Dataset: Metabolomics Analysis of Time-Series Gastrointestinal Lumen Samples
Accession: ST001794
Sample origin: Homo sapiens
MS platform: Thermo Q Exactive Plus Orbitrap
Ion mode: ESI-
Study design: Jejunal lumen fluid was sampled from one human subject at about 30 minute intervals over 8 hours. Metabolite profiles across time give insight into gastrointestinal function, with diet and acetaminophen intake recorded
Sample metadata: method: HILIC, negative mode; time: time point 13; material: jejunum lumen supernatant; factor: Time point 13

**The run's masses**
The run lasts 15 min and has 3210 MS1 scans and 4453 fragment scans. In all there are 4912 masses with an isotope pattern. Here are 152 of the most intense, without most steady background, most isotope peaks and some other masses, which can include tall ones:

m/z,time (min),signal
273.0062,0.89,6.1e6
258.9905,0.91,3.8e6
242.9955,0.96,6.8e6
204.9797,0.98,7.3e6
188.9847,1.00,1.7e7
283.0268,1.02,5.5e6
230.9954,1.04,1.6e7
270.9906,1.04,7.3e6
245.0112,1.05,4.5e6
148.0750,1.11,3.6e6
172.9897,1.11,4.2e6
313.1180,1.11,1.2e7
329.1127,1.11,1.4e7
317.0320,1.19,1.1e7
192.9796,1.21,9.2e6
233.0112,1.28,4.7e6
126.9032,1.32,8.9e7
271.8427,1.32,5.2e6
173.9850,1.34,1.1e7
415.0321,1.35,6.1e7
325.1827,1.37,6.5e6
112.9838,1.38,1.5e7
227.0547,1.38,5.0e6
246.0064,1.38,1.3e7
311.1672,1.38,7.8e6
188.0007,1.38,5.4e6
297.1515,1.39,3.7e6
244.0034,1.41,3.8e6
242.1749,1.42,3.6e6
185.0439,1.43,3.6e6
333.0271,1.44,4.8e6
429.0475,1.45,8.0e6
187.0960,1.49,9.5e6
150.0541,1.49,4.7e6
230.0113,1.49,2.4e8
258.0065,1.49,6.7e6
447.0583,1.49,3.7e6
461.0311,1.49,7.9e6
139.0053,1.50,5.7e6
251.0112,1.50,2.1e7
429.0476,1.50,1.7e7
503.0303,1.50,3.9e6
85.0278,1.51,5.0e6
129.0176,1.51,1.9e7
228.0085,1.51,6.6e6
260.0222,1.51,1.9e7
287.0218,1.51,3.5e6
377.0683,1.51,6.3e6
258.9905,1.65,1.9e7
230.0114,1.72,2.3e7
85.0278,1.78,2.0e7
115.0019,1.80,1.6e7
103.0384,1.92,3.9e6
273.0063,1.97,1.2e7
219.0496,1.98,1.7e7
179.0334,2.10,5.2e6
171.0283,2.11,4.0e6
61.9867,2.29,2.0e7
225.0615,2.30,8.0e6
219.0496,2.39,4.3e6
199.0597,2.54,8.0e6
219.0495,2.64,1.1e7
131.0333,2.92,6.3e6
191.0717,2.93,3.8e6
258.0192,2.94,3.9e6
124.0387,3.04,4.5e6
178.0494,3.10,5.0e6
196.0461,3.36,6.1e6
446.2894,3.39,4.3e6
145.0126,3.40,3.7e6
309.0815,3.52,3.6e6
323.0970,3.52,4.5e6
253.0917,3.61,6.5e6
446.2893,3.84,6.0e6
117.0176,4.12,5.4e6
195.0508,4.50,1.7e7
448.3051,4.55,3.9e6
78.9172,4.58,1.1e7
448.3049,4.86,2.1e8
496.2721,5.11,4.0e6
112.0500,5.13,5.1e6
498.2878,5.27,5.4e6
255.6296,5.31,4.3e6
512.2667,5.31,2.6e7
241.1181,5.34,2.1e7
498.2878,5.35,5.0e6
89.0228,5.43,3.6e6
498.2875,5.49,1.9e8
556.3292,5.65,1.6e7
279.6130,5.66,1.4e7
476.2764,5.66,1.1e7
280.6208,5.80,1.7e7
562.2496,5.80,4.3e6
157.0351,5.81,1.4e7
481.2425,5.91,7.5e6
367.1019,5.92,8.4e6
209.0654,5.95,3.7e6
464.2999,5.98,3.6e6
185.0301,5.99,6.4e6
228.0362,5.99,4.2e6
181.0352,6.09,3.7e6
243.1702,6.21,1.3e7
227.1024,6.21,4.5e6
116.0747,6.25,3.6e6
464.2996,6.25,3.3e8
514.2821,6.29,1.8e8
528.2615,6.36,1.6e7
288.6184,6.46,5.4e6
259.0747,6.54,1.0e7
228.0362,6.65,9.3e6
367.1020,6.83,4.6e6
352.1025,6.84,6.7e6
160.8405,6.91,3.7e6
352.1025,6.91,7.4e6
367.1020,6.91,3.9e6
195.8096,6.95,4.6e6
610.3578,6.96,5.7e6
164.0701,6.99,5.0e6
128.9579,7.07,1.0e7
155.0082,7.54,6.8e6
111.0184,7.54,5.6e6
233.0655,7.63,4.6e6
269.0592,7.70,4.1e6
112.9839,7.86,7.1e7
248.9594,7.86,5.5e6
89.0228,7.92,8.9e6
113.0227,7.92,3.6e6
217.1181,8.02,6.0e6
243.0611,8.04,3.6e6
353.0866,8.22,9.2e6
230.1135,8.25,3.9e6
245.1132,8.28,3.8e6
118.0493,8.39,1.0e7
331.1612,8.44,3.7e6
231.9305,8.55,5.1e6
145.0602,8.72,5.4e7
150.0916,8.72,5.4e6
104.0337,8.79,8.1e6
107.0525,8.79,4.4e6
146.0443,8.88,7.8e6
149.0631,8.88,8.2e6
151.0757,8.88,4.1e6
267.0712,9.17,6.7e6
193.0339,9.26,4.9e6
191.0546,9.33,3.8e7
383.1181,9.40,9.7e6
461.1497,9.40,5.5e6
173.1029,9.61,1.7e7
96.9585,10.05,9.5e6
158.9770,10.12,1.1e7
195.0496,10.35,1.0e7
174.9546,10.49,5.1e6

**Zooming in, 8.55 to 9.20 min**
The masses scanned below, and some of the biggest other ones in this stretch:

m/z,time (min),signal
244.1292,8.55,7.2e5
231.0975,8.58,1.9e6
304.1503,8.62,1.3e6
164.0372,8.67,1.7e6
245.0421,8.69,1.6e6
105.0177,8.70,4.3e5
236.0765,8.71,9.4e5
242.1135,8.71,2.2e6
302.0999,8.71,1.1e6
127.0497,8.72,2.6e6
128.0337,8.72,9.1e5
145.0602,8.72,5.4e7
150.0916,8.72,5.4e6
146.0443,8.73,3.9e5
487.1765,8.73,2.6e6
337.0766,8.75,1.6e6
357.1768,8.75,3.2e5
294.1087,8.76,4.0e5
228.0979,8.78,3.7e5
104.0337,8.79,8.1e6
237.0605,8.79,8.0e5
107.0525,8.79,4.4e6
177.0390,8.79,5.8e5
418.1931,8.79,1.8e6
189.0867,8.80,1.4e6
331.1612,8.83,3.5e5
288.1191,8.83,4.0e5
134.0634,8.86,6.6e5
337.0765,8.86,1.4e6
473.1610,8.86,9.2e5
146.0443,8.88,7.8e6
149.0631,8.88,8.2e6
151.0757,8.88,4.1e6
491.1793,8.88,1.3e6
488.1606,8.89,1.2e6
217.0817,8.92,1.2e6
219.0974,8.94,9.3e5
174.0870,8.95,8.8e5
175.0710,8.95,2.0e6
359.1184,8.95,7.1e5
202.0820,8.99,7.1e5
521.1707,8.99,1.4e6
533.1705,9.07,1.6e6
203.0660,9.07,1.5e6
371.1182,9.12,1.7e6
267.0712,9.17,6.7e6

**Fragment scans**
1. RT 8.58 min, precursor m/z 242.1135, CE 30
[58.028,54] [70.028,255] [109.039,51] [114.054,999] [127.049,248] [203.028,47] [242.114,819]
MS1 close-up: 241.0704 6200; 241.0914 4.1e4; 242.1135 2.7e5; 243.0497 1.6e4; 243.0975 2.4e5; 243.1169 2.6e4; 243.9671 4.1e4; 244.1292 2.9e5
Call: Ion formula C10H16N3O4-; adduct and structure open. Class: Carboxylic acids and derivatives. Possibly formed in the source.
Fragment ions: 242.114 precursor; 127.049 C5H7N2O2-; 114.054 C5H8NO2-; 109.039 C5H5N2O-; 70.028 C3H4NO-; 58.028 C2H4NO-

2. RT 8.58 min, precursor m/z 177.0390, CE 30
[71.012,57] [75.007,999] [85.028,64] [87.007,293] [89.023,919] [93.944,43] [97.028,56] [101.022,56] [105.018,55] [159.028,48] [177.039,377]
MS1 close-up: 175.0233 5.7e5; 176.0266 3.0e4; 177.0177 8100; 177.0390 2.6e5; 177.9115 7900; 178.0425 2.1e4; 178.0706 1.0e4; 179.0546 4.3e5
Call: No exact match. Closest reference: Threonic acid, O=C(O)C(O)C(O)CO ([M-H]- 135.0299), shifted by +42.0106 (+C2H2O). Likely C6H10O6, observed as [M-H]-. Treat the relationship as a lead only.
Fragment ions: 177.039 precursor; 159.028 C6H7O5- loss of H2O; 101.022 C4H5O3- loss of C2H4O3; 97.028 C5H5O2- loss of CH4O4; 89.023 C3H5O3- loss of C3H4O3; 87.007 C3H3O3- loss of C3H6O3; 85.028 C4H5O2- loss of C2H4O4; 75.007 C2H3O3-; 71.012 C3H3O2-

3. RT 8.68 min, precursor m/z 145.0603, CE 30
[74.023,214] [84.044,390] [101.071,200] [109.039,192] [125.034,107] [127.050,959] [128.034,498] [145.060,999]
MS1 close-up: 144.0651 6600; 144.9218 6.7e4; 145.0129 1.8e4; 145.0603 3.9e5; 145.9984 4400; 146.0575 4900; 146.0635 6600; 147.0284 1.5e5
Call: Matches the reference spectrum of Glutamine. Formula C5H10N2O3, ion [M-H]-, structure NC(=O)CCC(N)C(=O)O. Class: Carboxylic acids and derivatives.
Fragment ions: 145.060 precursor; 128.034 C5H6NO3- loss of NH3; 127.050 C5H7N2O2- loss of H2O; 109.039 C5H5N2O- loss of 2 H2O; 101.071 C4H9N2O- loss of CO2; 84.044 C4H6NO- loss of CH3NO2; 74.023 C2H4NO2- glycinate

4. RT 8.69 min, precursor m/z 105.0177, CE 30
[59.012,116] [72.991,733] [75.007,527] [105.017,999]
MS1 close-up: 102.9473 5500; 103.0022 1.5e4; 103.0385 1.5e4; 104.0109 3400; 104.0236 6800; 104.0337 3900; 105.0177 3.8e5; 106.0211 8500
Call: Ion formula probably C3H5O4-.
Fragment ions: 105.017 precursor; 75.007 C2H3O3- loss of CH2O; 72.991 C2HO3- loss of CH4O; 59.012 C2H3O2- loss of CH2O2

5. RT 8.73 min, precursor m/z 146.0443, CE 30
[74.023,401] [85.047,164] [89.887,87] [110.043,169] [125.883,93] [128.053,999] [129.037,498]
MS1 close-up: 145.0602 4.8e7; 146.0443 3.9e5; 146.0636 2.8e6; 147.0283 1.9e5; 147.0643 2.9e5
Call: Ion formula C5H8NO4-; adduct and structure open. A better scan would help confirm this. Much of the strong signal is not assigned to this ion. The spectrum may be mixed.

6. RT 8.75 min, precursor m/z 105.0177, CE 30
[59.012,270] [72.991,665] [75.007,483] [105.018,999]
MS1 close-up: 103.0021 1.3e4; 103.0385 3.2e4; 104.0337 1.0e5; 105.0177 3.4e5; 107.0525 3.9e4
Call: Ion formula probably C3H5O4-.
Fragment ions: 105.018 precursor; 75.007 C2H3O3- loss of CH2O; 72.991 C2HO3- loss of CH4O; 59.012 C2H3O2- loss of CH2O2

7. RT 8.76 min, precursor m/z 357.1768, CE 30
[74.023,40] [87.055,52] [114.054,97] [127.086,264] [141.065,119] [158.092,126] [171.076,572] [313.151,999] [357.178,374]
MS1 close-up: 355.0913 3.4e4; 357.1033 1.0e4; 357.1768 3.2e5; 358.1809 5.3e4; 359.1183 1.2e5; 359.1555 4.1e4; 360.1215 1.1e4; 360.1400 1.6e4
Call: Likely formula C15H26N4O6 ([M-H]-, ion C15H25N4O6-).
Fragment ions: 357.178 precursor; 313.151 C13H21N4O5- loss of C2H4O; 171.076 C7H11N2O3-; 158.092 C6H12N3O2-; 141.065 C6H9N2O2-; 127.086 C6H11N2O-; 114.054 C5H8NO2-; 87.055 C3H7N2O-; 74.023 C2H4NO2-

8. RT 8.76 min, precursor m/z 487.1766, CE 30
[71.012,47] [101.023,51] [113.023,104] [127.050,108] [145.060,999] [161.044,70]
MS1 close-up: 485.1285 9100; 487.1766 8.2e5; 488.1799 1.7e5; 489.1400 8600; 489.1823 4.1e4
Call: Ranked ion formulas (unconfirmed): C17H31N2O14-, score 0.14.

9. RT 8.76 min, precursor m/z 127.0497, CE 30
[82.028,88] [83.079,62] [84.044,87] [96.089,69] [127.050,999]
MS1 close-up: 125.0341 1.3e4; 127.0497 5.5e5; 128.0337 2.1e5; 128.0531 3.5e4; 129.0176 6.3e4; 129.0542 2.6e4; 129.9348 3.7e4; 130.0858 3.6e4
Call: Appears at about the same time as scan 3, and together they fit one molecule, C5H10N2O3, as [M-H]- there and [M-H-H2O]- here. That would make the ion C5H7N2O2-.
Fragment ions: 127.050 precursor; 84.044 C4H6NO- loss of HNCO; 82.028 C4H4NO- loss of CH3NO

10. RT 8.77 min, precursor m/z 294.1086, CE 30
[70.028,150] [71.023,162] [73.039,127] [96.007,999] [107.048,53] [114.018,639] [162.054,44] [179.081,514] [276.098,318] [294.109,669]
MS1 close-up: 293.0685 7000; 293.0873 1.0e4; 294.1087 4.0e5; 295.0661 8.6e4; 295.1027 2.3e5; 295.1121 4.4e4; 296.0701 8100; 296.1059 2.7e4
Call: Ion formula C13H16N3O5-; adduct and structure open. Class: Carboxylic acids and derivatives.
Fragment ions: 294.109 precursor; 276.098 C13H14N3O4- loss of H2O; 179.081 C9H11N2O2-; 162.054 C9H8NO2-; 114.018 C4H4NO3-; 107.048 C7H7O-; 96.007 C4H2NO2-; 73.039 C2H5N2O-; 71.023 C2H3N2O-; 70.028 C3H4NO-

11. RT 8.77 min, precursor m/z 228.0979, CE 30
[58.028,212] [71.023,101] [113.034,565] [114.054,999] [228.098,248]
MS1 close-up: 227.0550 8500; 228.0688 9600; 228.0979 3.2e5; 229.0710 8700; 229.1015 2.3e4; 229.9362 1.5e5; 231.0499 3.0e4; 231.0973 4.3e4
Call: Ion formula C9H14N3O4-; adduct and structure open. Class: Carboxylic acids and derivatives.
Fragment ions: 228.098 precursor; 114.054 C5H8NO2-; 113.034 C4H5N2O2-; 71.023 C2H3N2O-; 58.028 C2H4NO-

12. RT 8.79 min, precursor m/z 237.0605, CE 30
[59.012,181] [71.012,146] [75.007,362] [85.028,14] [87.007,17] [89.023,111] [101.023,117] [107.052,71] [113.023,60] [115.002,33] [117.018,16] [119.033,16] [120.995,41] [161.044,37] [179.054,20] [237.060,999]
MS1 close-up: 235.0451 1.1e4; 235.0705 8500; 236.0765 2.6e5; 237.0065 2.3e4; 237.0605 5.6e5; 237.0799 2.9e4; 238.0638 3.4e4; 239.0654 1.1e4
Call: Ion formula C8H13O8-; adduct and structure open.
Fragment ions: 237.060 precursor; 179.054 C6H11O6- loss of C2H2O2; 161.044 C6H9O5- loss of C2H4O3; 119.033 C4H7O4-; 117.018 C4H5O4-; 115.002 C4H3O4-; 113.023 C5H5O3-; 101.023 C4H5O3-; 89.023 C3H5O3-; 87.007 C3H3O3-; 85.028 C4H5O2-; 75.007 C2H3O3-; 71.012 C3H3O2-; 59.012 C2H3O2-

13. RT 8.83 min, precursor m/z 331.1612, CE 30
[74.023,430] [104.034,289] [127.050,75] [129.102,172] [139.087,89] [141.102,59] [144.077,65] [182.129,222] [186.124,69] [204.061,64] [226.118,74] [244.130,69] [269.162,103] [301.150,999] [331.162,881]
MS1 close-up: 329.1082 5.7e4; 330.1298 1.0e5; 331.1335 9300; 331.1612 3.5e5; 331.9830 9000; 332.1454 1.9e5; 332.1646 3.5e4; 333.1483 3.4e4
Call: Likely formula C13H24N4O6 ([M-H]-, ion C13H23N4O6-). Class: Polypeptides.
Fragment ions: 331.162 precursor; 301.150 C12H21N4O5- loss of CH2O; 226.118 C10H16N3O3-; 204.061 C6H10N3O5-; 182.129 C9H16N3O-; 141.102 C7H13N2O-; 139.087 C7H11N2O-; 129.102 C6H13N2O-; 127.050 C5H7N2O2-; 104.034 C3H6NO3-; 74.023 C2H4NO2-
Possible structures for C13H24N4O6 [M-H]- (probability): Gln-Val-Ser, CC(C)C(NC(=O)C(N)CCC(N)=O)C(=O)NC(CO)C(=O)O (15%); none of these (85%)

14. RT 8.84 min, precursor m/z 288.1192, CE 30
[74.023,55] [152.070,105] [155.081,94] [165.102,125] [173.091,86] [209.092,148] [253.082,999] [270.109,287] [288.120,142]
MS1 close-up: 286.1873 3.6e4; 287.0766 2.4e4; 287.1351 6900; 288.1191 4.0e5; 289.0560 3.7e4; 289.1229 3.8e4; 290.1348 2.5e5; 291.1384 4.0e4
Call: Ion formula C11H18N3O6-; adduct and structure open. Class: Polypeptides.
Fragment ions: 288.120 precursor; 270.109 C11H16N3O5- loss of H2O; 253.082 C11H13N2O5- loss of H2O + NH3; 209.092 C10H13N2O3- loss of CH5NO3; 173.091 C7H13N2O3-; 165.102 C9H13N2O-; 155.081 C7H11N2O2-; 152.070 C8H10NO2-; 74.023 C2H4NO2-

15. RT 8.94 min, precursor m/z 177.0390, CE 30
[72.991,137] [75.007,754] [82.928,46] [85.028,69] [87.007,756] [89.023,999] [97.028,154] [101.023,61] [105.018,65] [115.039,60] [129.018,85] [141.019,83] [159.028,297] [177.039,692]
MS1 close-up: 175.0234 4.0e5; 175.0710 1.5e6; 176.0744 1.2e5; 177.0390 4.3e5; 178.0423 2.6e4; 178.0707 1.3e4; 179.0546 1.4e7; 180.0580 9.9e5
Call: Ion formula C6H9O6-; adduct and structure open.
Fragment ions: 177.039 precursor; 159.028 C6H7O5- loss of H2O; 141.019 C6H5O4- loss of 2 H2O; 129.018 C5H5O4- loss of CH4O2; 115.039 C5H7O3- loss of CH2O3; 105.018 C3H5O4- loss of C3H4O2; 101.023 C4H5O3- loss of C2H4O3; 97.028 C5H5O2- loss of CH4O4; 89.023 C3H5O3- loss of C3H4O3; 87.007 C3H3O3- loss of C3H6O3; 85.028 C4H5O2- loss of C2H4O4; 75.007 C2H3O3-; 72.991 C2HO3-

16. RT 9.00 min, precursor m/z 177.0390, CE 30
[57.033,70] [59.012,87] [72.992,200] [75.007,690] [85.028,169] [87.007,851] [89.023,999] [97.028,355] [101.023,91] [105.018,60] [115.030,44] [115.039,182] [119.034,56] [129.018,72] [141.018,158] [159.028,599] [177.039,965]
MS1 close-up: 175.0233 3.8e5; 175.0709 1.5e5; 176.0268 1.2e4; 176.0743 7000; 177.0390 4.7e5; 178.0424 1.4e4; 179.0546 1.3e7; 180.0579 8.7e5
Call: Ion formula C6H9O6-; adduct and structure open.
Fragment ions: 177.039 precursor; 159.028 C6H7O5- loss of H2O; 141.018 C6H5O4- loss of 2 H2O; 129.018 C5H5O4- loss of CH4O2; 119.034 C4H7O4- loss of C2H2O2; 115.039 C5H7O3- loss of CH2O3; 105.018 C3H5O4- loss of C3H4O2; 101.023 C4H5O3- loss of C2H4O3; 97.028 C5H5O2- loss of CH4O4; 89.023 C3H5O3- loss of C3H4O3; 87.007 C3H3O3- loss of C3H6O3; 85.028 C4H5O2- loss of C2H4O4; 75.007 C2H3O3-; 72.992 C2HO3-; 59.012 C2H3O2-; 57.033 C3H5O-

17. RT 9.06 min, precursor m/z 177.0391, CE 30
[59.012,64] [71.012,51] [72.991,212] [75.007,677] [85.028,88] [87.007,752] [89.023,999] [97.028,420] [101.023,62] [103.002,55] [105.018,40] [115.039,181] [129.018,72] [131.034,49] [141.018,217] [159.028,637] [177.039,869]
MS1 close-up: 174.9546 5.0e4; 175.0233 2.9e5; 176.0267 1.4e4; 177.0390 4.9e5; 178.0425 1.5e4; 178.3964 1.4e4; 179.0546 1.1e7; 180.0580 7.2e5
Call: Ion formula C6H9O6-; adduct and structure open.
Fragment ions: 177.039 precursor; 159.028 C6H7O5- loss of H2O; 141.018 C6H5O4- loss of 2 H2O; 131.034 C5H7O4- loss of CH2O2; 129.018 C5H5O4- loss of CH4O2; 115.039 C5H7O3- loss of CH2O3; 105.018 C3H5O4- loss of C3H4O2; 103.002 C3H3O4- loss of C3H6O2; 101.023 C4H5O3- loss of C2H4O3; 97.028 C5H5O2- loss of CH4O4; 89.023 C3H5O3- loss of C3H4O3; 87.007 C3H3O3- loss of C3H6O3; 85.028 C4H5O2- loss of C2H4O4; 75.007 C2H3O3-; 72.991 C2HO3-; 71.012 C3H3O2-; 59.012 C2H3O2-

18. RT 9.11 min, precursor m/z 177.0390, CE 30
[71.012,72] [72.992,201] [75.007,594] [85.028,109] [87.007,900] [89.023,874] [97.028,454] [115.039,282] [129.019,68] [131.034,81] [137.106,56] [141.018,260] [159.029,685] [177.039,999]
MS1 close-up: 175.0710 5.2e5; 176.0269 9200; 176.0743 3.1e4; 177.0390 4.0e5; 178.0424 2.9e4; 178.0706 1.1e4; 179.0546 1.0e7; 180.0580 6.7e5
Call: Ion formula C6H9O6-; adduct and structure open.
Fragment ions: 177.039 precursor; 159.029 C6H7O5- loss of H2O; 141.018 C6H5O4- loss of 2 H2O; 131.034 C5H7O4- loss of CH2O2; 129.019 C5H5O4- loss of CH4O2; 115.039 C5H7O3- loss of CH2O3; 97.028 C5H5O2- loss of CH4O4; 89.023 C3H5O3- loss of C3H4O3; 87.007 C3H3O3- loss of C3H6O3; 85.028 C4H5O2- loss of C2H4O4; 75.007 C2H3O3-; 72.992 C2HO3-; 71.012 C3H3O2-

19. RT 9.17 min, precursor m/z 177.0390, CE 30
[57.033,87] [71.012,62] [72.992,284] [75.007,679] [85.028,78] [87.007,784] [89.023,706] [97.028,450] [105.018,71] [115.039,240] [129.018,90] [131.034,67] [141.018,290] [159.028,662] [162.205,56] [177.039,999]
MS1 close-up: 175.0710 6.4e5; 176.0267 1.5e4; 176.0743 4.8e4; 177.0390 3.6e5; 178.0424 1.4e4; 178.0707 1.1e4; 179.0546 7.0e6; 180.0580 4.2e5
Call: Ion formula C6H9O6-; adduct and structure open.
Fragment ions: 177.039 precursor; 159.028 C6H7O5- loss of H2O; 141.018 C6H5O4- loss of 2 H2O; 131.034 C5H7O4- loss of CH2O2; 129.018 C5H5O4- loss of CH4O2; 115.039 C5H7O3- loss of CH2O3; 105.018 C3H5O4- loss of C3H4O2; 97.028 C5H5O2- loss of CH4O4; 89.023 C3H5O3- loss of C3H4O3; 87.007 C3H3O3- loss of C3H6O3; 85.028 C4H5O2- loss of C2H4O4; 75.007 C2H3O3-; 72.992 C2HO3-; 71.012 C3H3O2-; 57.033 C3H5O-

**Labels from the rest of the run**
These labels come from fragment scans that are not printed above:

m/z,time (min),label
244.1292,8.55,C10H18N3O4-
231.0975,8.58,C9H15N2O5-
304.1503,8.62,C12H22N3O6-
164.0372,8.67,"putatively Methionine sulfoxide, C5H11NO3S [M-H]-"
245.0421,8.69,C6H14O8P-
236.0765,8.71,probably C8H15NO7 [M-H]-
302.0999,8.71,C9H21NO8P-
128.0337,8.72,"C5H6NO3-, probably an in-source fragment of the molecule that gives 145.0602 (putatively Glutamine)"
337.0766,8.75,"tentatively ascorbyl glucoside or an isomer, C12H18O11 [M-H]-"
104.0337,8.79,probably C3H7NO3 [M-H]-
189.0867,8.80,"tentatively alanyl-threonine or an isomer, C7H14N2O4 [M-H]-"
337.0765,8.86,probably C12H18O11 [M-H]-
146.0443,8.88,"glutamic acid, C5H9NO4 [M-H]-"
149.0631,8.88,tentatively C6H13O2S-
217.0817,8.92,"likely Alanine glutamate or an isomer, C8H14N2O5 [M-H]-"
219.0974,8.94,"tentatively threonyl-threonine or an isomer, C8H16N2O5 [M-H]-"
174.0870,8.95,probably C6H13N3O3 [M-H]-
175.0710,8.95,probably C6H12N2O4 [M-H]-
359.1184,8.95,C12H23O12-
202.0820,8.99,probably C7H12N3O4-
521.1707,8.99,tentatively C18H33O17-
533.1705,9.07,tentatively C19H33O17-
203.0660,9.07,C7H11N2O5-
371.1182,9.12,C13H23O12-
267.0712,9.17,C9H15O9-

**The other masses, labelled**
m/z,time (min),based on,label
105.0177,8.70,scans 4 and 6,tentatively C3H5O4-
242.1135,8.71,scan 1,C10H16N3O4-
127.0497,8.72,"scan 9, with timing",probably [M-H-H2O]- of the molecule that gives 145.0602 (putatively Glutamine)
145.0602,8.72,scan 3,"putatively Glutamine, C5H10N2O3 [M-H]-"
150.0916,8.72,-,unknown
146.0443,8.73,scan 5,probably C5H8NO4- (the spectrum may be mixed)
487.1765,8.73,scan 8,unknown
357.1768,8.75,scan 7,probably C15H26N4O6 [M-H]-
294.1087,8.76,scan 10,C13H16N3O5-
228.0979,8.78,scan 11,C9H14N3O4-
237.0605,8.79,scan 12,C8H13O8-
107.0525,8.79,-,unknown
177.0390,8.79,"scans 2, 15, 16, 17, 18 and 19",probably C6H10O6 [M-H]-
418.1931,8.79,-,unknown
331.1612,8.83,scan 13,probably C13H24N4O6 [M-H]-
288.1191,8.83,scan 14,C11H18N3O6-
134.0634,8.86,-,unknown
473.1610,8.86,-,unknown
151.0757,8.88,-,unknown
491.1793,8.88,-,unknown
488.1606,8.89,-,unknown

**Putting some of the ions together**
- At 8.72 min, 3 masses probably come from one molecule, putatively Glutamine (C5H10N2O3): 145.0602 [M-H]-, 127.0497 [M-H-H2O]- and 128.0337 fragment.